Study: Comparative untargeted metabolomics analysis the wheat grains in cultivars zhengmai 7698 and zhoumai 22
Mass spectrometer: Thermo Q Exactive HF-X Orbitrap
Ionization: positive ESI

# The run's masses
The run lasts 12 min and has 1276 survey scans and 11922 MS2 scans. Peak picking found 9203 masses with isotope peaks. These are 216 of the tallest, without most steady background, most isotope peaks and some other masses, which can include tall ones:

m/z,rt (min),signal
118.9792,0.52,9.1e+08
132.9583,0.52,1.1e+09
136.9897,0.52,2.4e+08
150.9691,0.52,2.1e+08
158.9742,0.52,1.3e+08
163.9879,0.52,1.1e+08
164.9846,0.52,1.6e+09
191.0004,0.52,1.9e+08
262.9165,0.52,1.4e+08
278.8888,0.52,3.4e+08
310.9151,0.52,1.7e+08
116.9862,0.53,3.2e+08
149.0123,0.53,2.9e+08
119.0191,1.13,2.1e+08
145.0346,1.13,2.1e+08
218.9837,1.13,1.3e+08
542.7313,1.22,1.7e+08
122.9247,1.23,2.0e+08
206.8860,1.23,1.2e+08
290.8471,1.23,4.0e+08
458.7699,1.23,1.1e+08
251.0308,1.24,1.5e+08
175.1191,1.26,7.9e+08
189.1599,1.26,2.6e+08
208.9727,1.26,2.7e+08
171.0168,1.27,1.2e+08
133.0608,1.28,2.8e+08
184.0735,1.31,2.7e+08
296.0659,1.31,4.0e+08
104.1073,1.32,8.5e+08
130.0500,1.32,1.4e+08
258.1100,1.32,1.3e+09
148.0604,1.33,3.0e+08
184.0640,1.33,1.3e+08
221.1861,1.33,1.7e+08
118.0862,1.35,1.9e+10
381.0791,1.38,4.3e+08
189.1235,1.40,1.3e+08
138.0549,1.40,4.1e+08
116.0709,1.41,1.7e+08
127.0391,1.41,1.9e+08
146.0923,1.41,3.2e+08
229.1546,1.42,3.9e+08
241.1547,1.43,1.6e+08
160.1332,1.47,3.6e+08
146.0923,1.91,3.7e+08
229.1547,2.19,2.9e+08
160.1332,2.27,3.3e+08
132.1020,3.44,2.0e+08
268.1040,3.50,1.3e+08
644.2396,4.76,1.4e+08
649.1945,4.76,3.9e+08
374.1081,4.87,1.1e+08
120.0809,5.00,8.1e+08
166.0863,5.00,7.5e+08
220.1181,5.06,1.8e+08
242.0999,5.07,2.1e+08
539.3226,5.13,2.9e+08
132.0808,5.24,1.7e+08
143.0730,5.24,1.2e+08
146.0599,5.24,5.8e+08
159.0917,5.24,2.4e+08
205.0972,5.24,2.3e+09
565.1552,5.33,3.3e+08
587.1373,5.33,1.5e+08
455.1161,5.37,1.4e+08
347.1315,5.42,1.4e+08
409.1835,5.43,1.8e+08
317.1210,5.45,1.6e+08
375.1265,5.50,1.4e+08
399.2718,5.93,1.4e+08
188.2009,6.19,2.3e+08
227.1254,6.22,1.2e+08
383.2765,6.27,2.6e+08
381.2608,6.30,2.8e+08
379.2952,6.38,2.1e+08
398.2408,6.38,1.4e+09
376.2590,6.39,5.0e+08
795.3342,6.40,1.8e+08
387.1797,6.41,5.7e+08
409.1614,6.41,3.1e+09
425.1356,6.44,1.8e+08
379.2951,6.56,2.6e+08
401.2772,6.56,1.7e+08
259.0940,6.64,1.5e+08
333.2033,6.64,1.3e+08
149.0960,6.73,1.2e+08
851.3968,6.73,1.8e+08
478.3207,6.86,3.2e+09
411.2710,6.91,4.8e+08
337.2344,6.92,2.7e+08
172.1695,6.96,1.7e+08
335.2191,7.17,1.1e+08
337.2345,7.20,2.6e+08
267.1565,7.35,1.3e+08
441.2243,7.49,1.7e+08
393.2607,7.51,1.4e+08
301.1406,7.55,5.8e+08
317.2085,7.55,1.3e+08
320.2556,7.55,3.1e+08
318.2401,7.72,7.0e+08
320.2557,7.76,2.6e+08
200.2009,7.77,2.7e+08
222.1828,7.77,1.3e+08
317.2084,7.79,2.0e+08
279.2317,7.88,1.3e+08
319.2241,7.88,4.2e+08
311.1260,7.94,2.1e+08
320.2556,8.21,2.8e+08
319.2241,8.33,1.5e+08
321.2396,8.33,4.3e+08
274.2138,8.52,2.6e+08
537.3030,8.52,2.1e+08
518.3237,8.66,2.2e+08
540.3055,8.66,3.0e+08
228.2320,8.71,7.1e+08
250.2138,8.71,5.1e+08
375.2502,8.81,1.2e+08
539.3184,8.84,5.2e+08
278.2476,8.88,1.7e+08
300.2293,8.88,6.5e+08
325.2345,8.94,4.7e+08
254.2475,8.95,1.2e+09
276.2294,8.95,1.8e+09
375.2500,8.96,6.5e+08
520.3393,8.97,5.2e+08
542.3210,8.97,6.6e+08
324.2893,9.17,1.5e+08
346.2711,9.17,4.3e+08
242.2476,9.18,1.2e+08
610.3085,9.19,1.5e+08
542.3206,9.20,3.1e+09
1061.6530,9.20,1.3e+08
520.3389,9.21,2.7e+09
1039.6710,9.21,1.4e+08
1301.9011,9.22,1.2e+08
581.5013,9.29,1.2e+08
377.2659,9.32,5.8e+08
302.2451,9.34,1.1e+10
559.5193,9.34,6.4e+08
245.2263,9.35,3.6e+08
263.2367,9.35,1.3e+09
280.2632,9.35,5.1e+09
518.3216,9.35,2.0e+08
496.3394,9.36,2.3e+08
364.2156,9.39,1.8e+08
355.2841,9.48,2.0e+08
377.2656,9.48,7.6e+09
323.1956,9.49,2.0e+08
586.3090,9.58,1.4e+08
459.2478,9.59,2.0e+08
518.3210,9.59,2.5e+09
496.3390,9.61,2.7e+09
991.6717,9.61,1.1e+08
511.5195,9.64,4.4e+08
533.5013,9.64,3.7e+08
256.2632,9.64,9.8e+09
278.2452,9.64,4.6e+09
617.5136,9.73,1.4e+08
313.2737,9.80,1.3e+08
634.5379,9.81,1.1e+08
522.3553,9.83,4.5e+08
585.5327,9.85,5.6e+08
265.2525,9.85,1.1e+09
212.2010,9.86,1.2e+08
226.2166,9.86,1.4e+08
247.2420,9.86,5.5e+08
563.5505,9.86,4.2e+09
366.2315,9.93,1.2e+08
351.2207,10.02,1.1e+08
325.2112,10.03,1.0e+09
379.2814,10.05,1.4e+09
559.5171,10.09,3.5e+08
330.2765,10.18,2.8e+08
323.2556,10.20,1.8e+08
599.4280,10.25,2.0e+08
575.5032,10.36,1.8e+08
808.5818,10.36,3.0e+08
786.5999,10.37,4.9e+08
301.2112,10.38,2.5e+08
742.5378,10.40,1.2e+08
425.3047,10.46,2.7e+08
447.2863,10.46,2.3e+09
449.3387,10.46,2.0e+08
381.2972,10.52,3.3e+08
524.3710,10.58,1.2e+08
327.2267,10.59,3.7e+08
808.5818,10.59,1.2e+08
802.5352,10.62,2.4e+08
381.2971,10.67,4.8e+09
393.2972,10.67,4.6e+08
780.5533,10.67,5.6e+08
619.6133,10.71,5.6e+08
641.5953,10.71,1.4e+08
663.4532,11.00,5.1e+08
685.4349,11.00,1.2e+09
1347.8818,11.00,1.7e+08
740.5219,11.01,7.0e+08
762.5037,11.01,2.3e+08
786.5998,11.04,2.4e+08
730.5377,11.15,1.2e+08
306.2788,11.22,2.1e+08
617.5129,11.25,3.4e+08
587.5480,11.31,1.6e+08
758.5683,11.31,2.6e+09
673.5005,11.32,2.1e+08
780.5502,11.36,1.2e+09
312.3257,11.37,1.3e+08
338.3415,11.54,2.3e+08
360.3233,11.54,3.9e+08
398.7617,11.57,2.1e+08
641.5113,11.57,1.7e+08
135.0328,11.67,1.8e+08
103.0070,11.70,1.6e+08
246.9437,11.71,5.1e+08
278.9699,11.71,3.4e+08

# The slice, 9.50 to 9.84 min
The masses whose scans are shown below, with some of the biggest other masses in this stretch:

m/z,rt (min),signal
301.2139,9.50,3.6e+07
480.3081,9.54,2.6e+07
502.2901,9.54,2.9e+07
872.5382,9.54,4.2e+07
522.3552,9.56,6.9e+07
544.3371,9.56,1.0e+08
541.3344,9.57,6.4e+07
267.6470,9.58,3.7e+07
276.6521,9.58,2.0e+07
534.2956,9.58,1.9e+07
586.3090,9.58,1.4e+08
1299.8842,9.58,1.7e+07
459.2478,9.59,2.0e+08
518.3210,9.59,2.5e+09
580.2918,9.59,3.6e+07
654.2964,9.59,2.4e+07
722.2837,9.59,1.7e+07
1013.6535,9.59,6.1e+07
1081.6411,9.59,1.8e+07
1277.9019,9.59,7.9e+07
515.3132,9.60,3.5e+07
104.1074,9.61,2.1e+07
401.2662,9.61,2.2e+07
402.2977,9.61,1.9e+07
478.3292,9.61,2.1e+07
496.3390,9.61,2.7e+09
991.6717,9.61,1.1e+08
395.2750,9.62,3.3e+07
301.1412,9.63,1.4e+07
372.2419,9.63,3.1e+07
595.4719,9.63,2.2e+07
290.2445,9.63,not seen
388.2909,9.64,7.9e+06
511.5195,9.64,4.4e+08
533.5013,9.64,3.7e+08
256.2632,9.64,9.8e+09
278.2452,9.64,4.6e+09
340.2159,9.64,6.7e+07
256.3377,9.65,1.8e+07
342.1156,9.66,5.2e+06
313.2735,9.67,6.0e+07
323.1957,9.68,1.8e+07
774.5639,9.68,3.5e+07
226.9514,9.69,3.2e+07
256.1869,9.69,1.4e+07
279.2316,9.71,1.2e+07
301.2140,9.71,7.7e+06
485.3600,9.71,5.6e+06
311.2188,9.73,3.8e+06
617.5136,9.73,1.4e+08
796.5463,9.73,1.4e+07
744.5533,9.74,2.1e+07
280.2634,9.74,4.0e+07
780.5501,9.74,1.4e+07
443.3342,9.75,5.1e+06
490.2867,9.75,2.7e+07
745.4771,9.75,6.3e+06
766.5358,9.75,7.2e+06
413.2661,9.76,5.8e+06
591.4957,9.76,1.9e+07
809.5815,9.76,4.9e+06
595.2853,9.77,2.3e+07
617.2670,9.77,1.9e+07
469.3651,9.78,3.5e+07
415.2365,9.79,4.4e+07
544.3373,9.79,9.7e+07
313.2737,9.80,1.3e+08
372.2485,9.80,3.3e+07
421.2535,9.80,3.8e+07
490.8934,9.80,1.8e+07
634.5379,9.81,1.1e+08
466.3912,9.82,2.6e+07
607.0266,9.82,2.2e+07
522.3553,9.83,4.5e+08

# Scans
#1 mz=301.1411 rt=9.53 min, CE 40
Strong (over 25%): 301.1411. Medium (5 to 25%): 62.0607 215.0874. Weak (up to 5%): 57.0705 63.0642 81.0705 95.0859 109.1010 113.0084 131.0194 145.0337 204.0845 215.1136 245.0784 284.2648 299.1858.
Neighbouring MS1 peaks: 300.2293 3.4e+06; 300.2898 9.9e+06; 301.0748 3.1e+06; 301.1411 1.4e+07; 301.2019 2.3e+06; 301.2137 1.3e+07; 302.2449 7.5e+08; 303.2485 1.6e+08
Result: Ion formula probably C16H22NaO4+. This scan alone may not settle the call. The spectrum may be mixed.

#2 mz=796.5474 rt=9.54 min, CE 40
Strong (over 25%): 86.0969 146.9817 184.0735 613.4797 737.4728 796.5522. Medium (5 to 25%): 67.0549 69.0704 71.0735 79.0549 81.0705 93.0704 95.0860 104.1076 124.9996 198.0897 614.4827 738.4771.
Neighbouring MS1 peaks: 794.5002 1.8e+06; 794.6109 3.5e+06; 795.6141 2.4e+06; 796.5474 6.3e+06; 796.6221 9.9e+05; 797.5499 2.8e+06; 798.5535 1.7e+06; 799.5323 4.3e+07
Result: Likely the lipid PC 34:2;O (C42H80NO9P, [M+Na]+).
Assigned peaks: 67.0549 = C5H7+; 69.0704 = C5H9+; 79.0549 = C6H7+; 81.0705 = C6H9+; 86.0969 = C5H12N+; 93.0704 = C7H9+; 95.0860 = C7H11+; 104.1076 = C5H14NO+; 146.9817 = C2H5NaO4P+; 737.4728 = C39H71NaO9P+ (loss of C3H9N); 796.5522 = C42H80NNaO9P+ (precursor)

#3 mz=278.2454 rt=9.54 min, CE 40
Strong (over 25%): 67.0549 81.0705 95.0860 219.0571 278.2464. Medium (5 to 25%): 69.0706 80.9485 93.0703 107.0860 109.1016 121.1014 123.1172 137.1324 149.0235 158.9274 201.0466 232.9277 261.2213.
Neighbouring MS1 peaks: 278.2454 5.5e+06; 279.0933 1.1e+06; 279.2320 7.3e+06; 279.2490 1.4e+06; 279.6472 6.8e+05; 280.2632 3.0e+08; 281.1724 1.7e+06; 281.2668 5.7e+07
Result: Likely Palmitamide, CCCCCCCCCCCCCCCC(N)=O or a close isomer (C16H33NO, [M+Na]+). Class: Fatty Acyls. This ion alone may not settle the call.
Assigned peaks: 67.0549 = C5H7+; 69.0706 = C5H9+; 81.0705 = C6H9+; 93.0703 = C7H9+; 95.0860 = C7H11+; 107.0860 = C8H11+; 109.1016 = C8H13+; 121.1014 = C9H13+; 123.1172 = C9H15+; 137.1324 = C10H17+; 278.2464 = C16H33NNaO+ (precursor)

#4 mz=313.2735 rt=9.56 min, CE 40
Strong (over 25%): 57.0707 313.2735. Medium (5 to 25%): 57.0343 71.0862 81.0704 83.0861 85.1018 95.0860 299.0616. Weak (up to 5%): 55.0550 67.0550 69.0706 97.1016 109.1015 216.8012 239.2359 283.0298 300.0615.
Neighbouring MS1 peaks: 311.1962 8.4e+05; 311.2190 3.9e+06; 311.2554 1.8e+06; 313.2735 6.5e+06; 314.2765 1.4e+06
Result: Likely the lipid MG 16:0 (C19H38O4, [M+H-H2O]+).
Assigned peaks: 55.0550 = C4H7+; 57.0343 = C3H5O+; 57.0707 = C4H9+; 67.0550 = C5H7+; 69.0706 = C5H9+; 71.0862 = C5H11+; 81.0704 = C6H9+; 83.0861 = C6H11+; 85.1018 = C6H13+; 95.0860 = C7H11+; 97.1016 = C7H13+; 109.1015 = C8H13+; 313.2735 = C19H37O3+ (precursor)

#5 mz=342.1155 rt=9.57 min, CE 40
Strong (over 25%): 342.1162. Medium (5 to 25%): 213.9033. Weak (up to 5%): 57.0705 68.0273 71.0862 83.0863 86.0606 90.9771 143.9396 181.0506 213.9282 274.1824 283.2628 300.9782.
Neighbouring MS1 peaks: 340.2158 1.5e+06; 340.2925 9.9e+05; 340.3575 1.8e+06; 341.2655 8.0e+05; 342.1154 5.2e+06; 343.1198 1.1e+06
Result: Low-mass fragments fit 86.0606 C4H8NO+, 83.0863 C6H11+, 71.0862 C5H11+, 57.0705 C4H9+.

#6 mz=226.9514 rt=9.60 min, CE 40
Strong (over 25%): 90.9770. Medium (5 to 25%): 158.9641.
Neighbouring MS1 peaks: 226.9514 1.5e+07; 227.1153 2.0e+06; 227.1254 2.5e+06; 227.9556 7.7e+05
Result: Reads as salt cluster ion. This scan alone may not settle the call.

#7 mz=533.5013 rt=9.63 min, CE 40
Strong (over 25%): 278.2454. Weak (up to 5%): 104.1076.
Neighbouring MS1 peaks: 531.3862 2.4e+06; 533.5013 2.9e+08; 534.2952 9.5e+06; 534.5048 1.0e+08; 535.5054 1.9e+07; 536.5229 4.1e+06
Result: Appears at about the same time as scan 3, and together they fit one molecule, C16H33NO, as [M+Na]+ there and [2M+Na]+ here. So this ion is probably C32H66N2NaO2+.
Assigned peaks: 278.2454 = C16H33NNaO+

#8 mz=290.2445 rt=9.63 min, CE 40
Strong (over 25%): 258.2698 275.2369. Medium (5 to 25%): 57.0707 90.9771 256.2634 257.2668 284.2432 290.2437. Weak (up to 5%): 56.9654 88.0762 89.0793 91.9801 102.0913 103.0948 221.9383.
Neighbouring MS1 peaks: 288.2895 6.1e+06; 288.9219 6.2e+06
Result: Ion formula probably C17H33NNaO+. This ion alone may not settle the call. Some main peaks are unassigned, so the spectrum may be mixed.

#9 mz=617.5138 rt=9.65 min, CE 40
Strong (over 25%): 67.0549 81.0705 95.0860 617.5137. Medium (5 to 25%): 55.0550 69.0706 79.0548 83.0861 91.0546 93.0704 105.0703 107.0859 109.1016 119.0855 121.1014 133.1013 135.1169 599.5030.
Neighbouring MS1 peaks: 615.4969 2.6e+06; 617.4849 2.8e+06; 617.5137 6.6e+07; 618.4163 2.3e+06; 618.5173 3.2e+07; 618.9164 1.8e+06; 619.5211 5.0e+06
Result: Ion formula probably C39H69O5+.
Assigned peaks: 55.0550 = C4H7+; 67.0549 = C5H7+; 69.0706 = C5H9+; 79.0548 = C6H7+; 81.0705 = C6H9+; 83.0861 = C6H11+; 91.0546 = C7H7+; 93.0704 = C7H9+; 95.0860 = C7H11+; 105.0703 = C8H9+; 107.0859 = C8H11+; 109.1016 = C8H13+; 119.0855 = C9H11+; 121.1014 = C9H13+; 133.1013 = C10H13+; 135.1169 = C10H15+; 599.5030 = C39H67O4+ (loss of H2O); 617.5137 = C39H69O5+ (precursor)

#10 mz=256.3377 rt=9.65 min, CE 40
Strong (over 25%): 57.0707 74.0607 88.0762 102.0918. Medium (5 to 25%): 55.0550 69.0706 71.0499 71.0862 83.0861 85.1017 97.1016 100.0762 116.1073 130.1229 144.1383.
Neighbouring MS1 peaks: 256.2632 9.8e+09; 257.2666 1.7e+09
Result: Low-mass fragments fit 55.0550 C4H7+. The spectrum may be mixed.

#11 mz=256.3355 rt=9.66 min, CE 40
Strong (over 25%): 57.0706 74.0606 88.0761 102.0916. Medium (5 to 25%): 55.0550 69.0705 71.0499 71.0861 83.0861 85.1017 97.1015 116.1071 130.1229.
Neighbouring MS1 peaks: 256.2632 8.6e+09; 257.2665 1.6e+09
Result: Low-mass fragments fit 55.0550 C4H7+. The spectrum may be mixed.

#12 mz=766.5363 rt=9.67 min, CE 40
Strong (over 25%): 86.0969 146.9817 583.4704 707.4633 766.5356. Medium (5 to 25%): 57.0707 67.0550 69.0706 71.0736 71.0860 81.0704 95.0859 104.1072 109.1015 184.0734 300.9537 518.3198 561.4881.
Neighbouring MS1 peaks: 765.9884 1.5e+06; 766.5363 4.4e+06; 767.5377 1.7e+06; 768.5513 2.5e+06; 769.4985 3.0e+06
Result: Ion C41H78NNaO8P+, likely [M+Na]+ of C41H78NO8P; structure open. Class: Glycerophospholipids.
Assigned peaks: 57.0707 = C4H9+; 67.0550 = C5H7+; 69.0706 = C5H9+; 71.0860 = C5H11+; 81.0704 = C6H9+; 86.0969 = C5H12N+; 95.0859 = C7H11+; 104.1072 = C5H14NO+; 109.1015 = C8H13+; 146.9817 = C2H5NaO4P+; 707.4633 = C38H69NaO8P+ (loss of C3H9N); 766.5356 = C41H78NNaO8P+ (precursor)

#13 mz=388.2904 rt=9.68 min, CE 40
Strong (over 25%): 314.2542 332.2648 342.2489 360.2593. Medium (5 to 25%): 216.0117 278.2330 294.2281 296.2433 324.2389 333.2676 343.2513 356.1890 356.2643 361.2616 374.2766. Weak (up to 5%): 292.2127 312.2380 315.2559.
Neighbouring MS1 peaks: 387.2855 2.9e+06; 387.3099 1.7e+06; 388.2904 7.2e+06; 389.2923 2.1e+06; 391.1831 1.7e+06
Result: Mass differences fit C2H4 to 360.2593, CH4O to 356.2643, C2H6O to 342.2489.

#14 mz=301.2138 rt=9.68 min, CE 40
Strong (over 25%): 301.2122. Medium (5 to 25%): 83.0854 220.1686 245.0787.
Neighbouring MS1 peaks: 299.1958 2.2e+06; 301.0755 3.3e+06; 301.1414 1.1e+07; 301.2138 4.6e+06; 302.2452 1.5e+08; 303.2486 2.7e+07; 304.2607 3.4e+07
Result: Composition C18H30NaO2+; not identified further. This ion alone may not settle the call. The spectrum may be mixed.

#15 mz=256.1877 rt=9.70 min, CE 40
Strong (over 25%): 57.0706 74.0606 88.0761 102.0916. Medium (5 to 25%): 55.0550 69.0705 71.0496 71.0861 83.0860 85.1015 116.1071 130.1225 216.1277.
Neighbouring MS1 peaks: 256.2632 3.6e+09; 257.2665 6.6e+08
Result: Low-mass fragments fit 116.1071 C6H14NO+, 102.0916 C5H12NO+, 88.0761 C4H10NO+, 85.1015 C6H13+, 74.0606 C3H8NO+, 71.0861 C5H11+, 57.0706 C4H9+, 55.0550 C4H7+. The spectrum may be mixed.

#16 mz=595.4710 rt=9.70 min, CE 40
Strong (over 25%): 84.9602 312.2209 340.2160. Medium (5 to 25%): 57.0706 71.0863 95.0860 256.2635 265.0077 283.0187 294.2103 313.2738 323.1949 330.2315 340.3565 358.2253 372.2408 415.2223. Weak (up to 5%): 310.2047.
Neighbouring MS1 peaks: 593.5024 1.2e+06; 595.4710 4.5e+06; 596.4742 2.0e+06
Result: Low-mass fragments fit 95.0860 C7H11+, 71.0863 C5H11+, 57.0706 C4H9+.

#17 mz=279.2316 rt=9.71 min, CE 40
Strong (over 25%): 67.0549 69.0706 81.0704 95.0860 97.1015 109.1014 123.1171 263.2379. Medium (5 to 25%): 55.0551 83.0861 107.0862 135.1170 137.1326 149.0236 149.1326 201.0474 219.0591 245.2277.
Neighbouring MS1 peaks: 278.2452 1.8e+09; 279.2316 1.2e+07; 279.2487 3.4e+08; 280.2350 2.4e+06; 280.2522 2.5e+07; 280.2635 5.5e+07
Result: Composition C18H31O2+; not identified further. Class: Fatty Acyls.
Assigned peaks: 55.0551 = C4H7+; 67.0549 = C5H7+; 69.0706 = C5H9+; 81.0704 = C6H9+; 83.0861 = C6H11+; 95.0860 = C7H11+; 97.1015 = C7H13+; 107.0862 = C8H11+; 109.1014 = C8H13+; 123.1171 = C9H15+; 135.1170 = C10H15+; 137.1326 = C10H17+; 149.1326 = C11H17+

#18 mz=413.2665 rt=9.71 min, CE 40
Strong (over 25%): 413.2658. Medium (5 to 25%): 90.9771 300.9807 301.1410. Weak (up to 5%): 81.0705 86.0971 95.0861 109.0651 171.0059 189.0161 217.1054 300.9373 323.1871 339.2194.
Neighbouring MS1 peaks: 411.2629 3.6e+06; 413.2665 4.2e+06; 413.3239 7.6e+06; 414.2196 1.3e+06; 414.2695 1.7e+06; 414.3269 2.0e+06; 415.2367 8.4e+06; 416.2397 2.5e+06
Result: Low-mass fragments fit 109.0651 C7H9O+, 95.0861 C7H11+, 86.0971 C5H12N+, 81.0705 C6H9+. The spectrum may be mixed.

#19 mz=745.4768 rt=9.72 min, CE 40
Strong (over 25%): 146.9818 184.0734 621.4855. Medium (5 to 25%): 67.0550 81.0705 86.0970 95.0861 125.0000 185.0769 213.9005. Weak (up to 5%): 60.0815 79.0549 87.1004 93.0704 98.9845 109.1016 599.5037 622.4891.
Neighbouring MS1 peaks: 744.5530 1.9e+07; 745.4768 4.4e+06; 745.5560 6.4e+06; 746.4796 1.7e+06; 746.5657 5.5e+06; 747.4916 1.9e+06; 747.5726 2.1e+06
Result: Low-mass fragments fit 95.0861 C7H11+, 86.0970 C5H12N+, 81.0705 C6H9+, 67.0550 C5H7+. The spectrum may be mixed.

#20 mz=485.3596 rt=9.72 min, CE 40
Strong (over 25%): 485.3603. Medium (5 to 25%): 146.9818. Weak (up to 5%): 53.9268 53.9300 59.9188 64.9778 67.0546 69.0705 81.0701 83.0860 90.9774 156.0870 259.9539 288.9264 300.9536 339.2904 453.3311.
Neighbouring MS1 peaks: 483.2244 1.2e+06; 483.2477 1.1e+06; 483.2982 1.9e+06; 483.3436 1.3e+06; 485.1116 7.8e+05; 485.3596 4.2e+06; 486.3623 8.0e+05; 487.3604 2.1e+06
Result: Low-mass fragments fit 83.0860 C6H11+, 81.0701 C6H9+, 69.0705 C5H9+, 67.0546 C5H7+.

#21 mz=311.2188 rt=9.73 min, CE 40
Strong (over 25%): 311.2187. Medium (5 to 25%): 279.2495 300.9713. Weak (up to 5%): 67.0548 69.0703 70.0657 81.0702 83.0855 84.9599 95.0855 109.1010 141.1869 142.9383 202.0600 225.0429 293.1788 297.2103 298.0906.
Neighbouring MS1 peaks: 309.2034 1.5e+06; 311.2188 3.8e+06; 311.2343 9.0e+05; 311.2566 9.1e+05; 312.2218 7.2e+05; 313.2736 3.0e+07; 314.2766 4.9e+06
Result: Low-mass fragments fit 109.1010 C8H13+, 95.0855 C7H11+, 83.0855 C6H11+, 81.0702 C6H9+, 70.0657 C4H8N+, 69.0703 C5H9+, 67.0548 C5H7+.

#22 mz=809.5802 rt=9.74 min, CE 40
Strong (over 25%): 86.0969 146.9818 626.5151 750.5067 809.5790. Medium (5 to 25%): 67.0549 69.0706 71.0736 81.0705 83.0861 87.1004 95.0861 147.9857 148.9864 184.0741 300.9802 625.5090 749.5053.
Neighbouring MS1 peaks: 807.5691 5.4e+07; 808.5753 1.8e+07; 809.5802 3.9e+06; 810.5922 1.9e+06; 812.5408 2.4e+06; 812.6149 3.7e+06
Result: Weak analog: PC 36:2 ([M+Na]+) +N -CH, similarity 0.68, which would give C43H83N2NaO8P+. Mass differences fit C3H9N to 750.5067. Low-mass fragments fit 95.0861 C7H11+, 86.0969 C5H12N+, 83.0861 C6H11+, 81.0705 C6H9+, 69.0706 C5H9+, 67.0549 C5H7+.

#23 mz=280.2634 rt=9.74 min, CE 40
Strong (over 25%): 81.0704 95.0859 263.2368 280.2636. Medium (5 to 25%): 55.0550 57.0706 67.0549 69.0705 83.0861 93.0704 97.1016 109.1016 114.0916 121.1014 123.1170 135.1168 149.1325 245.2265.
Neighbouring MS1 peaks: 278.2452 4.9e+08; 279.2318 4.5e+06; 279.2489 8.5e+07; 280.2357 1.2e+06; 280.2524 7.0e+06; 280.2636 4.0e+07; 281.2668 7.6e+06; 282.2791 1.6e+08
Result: Tentatively the lipid FA 18:2 amide (C18H33NO, [M+H]+).
Assigned peaks: 55.0550 = C4H7+; 57.0706 = C4H9+; 67.0549 = C5H7+; 69.0705 = C5H9+; 81.0704 = C6H9+; 83.0861 = C6H11+; 93.0704 = C7H9+; 95.0859 = C7H11+; 97.1016 = C7H13+; 109.1016 = C8H13+; 114.0916 = C6H12NO+; 121.1014 = C9H13+; 123.1170 = C9H15+; 135.1168 = C10H15+; 149.1325 = C11H17+; 245.2265 = C18H29+ (loss of H2O + NH3); 263.2368 = C18H31O+ (loss of NH3); 280.2636 = C18H34NO+ (precursor)

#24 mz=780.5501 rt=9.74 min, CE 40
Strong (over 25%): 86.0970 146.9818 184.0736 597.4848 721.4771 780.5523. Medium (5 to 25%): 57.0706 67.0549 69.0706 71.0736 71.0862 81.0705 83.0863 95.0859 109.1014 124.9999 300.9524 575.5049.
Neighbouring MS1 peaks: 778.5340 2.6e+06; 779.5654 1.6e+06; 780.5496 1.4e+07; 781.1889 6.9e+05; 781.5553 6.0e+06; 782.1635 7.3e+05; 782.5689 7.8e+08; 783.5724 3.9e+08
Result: Lipid PC 34:2 (C42H80NO8P, [M+Na]+); chains and positions are not fixed. This ion alone may not settle the call.
Assigned peaks: 57.0706 = C4H9+; 67.0549 = C5H7+; 69.0706 = C5H9+; 71.0862 = C5H11+; 81.0705 = C6H9+; 83.0863 = C6H11+; 86.0970 = C5H12N+; 95.0859 = C7H11+; 109.1014 = C8H13+; 146.9818 = C2H5NaO4P+; 721.4771 = C39H71NaO8P+ (loss of C3H9N); 780.5523 = C42H80NNaO8P+ (precursor)

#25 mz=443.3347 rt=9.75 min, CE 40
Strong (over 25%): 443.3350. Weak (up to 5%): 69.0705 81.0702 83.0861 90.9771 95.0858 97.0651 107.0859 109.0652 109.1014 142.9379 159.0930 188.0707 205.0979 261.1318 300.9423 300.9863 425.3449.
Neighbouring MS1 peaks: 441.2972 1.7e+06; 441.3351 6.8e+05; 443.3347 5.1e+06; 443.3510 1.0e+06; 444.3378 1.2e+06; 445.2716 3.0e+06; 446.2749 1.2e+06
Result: Low-mass fragments fit 109.1014 C8H13+, 109.0652 C7H9O+, 107.0859 C8H11+, 97.0651 C6H9O+, 95.0858 C7H11+, 83.0861 C6H11+, 81.0702 C6H9+, 69.0705 C5H9+.

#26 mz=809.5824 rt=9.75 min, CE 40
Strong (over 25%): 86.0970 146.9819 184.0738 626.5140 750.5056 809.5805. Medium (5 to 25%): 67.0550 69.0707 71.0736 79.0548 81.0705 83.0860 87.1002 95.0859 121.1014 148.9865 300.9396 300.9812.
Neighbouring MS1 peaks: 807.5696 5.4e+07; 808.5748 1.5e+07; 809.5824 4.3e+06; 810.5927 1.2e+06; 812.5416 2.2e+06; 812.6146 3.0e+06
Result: Low-mass fragments fit 121.1014 C9H13+, 95.0859 C7H11+, 86.0970 C5H12N+, 83.0860 C6H11+, 81.0705 C6H9+, 79.0548 C6H7+, 69.0707 C5H9+, 67.0550 C5H7+.

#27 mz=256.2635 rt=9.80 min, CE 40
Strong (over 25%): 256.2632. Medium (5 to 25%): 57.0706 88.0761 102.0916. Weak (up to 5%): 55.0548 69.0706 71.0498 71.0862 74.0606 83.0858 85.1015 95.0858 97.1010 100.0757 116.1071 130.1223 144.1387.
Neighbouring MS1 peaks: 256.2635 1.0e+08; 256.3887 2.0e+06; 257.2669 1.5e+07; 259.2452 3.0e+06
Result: This mass peaks at the same time as that of scan 3, and the two masses fit one molecule, C16H33NO, as [M+Na]+ there and [M+H]+ here. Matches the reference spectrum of Palmitamide. Formula C16H33NO, ion [M+H]+, structure CCCCCCCCCCCCCCCC(N)=O. In shorthand, FA 16:0 amide. Branching and double-bond position are not determined by this spectrum. Belongs to Fatty Acyls.
Assigned peaks: 55.0548 = C4H7+; 57.0706 = C4H9+; 69.0706 = C5H9+; 71.0498 = C4H7O+; 71.0862 = C5H11+; 74.0606 = C3H8NO+; 83.0858 = C6H11+; 85.1015 = C6H13+; 88.0761 = C4H10NO+; 95.0858 = C7H11+; 97.1010 = C7H13+; 100.0757 = C5H10NO+; 102.0916 = C5H12NO+; 116.1071 = C6H14NO+; 130.1223 = C7H16NO+; 256.2632 = C16H34NO+ (precursor)

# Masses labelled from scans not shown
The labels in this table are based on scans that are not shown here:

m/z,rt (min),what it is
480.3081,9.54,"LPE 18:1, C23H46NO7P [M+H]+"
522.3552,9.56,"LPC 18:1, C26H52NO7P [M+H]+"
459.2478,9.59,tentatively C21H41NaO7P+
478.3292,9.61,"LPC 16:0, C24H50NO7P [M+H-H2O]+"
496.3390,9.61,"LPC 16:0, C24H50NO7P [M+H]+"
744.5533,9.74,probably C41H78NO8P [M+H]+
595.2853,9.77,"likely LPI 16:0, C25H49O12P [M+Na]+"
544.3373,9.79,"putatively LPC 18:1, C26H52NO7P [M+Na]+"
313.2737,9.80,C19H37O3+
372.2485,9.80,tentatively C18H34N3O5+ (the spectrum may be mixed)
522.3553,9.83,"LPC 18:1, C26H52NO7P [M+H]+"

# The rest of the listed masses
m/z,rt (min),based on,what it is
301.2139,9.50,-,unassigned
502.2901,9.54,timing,probably [M+Na]+ of the molecule that gives 480.3081 (LPE 18:1)
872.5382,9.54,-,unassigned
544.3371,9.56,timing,probably [M+Na]+ of the molecule that gives 522.3552 (LPC 18:1)
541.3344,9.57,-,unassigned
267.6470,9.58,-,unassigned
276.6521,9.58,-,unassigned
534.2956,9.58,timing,probably [M+K]+ of the molecule that gives 496.3390 (LPC 16:0)
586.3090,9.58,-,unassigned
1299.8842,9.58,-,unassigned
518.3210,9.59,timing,probably [M+Na]+ of the molecule that gives 496.3390 (LPC 16:0)
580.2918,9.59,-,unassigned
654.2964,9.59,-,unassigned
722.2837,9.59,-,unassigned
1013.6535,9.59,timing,probably [2M+Na]+ of the molecule that gives 496.3390 (LPC 16:0)
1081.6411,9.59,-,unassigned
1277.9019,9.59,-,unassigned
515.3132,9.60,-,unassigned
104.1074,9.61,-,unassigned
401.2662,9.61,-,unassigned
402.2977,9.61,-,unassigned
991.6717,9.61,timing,probably [2M+H]+ of the molecule that gives 496.3390 (LPC 16:0)
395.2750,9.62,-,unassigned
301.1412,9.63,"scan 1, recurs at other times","tentatively C16H22NaO4+ (the spectrum may be mixed) (perhaps background, or a peak's tail)"
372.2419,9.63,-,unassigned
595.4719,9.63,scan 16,unassigned
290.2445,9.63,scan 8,"tentatively C17H33NNaO+ (the spectrum may be mixed) (not in the survey scan, so doubtful)"
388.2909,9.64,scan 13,unassigned
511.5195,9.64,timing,"probably [2M+H]+ of the molecule that gives 256.2632 (putatively Palmitamide or an isomer), usually a lab contaminant"
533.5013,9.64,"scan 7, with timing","probably [2M+Na]+ of the molecule that gives 256.2632 (putatively Palmitamide or an isomer), usually a lab contaminant"
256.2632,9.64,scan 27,"putatively Palmitamide or an isomer, C16H33NO [M+H]+, usually a lab contaminant"
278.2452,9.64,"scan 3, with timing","probably [M+Na]+ of the molecule that gives 256.2632 (putatively Palmitamide or an isomer), usually a lab contaminant"
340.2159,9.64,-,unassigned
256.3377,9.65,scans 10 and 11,unassigned
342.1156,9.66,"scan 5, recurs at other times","unassigned (perhaps background, or a peak's tail)"
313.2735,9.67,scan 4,"likely MG 16:0, C19H38O4 [M+H-H2O]+"
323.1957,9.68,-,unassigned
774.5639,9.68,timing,probably [M+H]+ of the molecule that gives 796.5463 (likely PC 34:2;O)
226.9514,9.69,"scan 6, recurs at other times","probably a salt cluster ion (perhaps background, or a peak's tail)"
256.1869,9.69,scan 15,unassigned
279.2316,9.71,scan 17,C18H31O2+
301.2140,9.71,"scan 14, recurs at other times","probably C18H30NaO2+ (the spectrum may be mixed) (perhaps background, or a peak's tail)"
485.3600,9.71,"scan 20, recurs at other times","unassigned (perhaps background, or a peak's tail)"
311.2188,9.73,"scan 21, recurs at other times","unassigned (perhaps background, or a peak's tail)"
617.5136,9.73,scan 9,tentatively C39H69O5+
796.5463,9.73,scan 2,"likely PC 34:2;O, C42H80NO9P [M+Na]+"
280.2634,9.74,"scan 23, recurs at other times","tentatively FA 18:2 amide, C18H33NO [M+H]+ (perhaps background, or a peak's tail)"
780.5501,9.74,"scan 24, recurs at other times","likely PC 34:2, C42H80NO8P [M+Na]+ (perhaps background, or a peak's tail)"
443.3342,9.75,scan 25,unassigned
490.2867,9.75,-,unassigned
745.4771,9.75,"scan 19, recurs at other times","unassigned (perhaps background, or a peak's tail)"
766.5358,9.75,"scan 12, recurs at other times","probably C41H78NO8P [M+Na]+ (perhaps background, or a peak's tail)"
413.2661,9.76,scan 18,unassigned
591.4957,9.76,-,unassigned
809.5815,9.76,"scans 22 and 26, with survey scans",probably an isotope peak of 806.5646
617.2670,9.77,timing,probably [M+2Na-H]+ of the molecule that gives 595.2853 (likely LPI 16:0)
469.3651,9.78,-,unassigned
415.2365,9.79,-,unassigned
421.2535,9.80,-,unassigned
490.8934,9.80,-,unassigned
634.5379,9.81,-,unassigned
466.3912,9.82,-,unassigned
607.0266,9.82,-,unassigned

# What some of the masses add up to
- At 9.54 min, 2 masses probably come from one molecule, LPE 18:1 (C23H46NO7P): 480.3081 [M+H]+ and 502.2901 [M+Na]+.
- At 9.56 min, 2 masses probably come from one molecule, LPC 18:1 (C26H52NO7P): 522.3552 [M+H]+ and 544.3371 [M+Na]+.
- At 9.61 min, 5 masses probably come from one molecule, LPC 16:0 (C24H50NO7P): 496.3390 [M+H]+, 518.3210 [M+Na]+, 534.2956 [M+K]+, 991.6717 [2M+H]+ and 1013.6535 [2M+Na]+.
- At 9.64 min, 4 masses probably come from one molecule, putatively Palmitamide or an isomer (C16H33NO), usually a lab contaminant: 256.2632 [M+H]+, 278.2452 [M+Na]+, 511.5195 [2M+H]+ and 533.5013 [2M+Na]+.
- At 9.73 min, 2 masses probably come from one molecule, likely PC 34:2;O (C42H80NO9P): 796.5463 [M+Na]+ and 774.5639 [M+H]+.
- At 9.77 min, 2 masses probably come from one molecule, likely LPI 16:0 (C25H49O12P): 595.2853 [M+Na]+ and 617.2670 [M+2Na-H]+.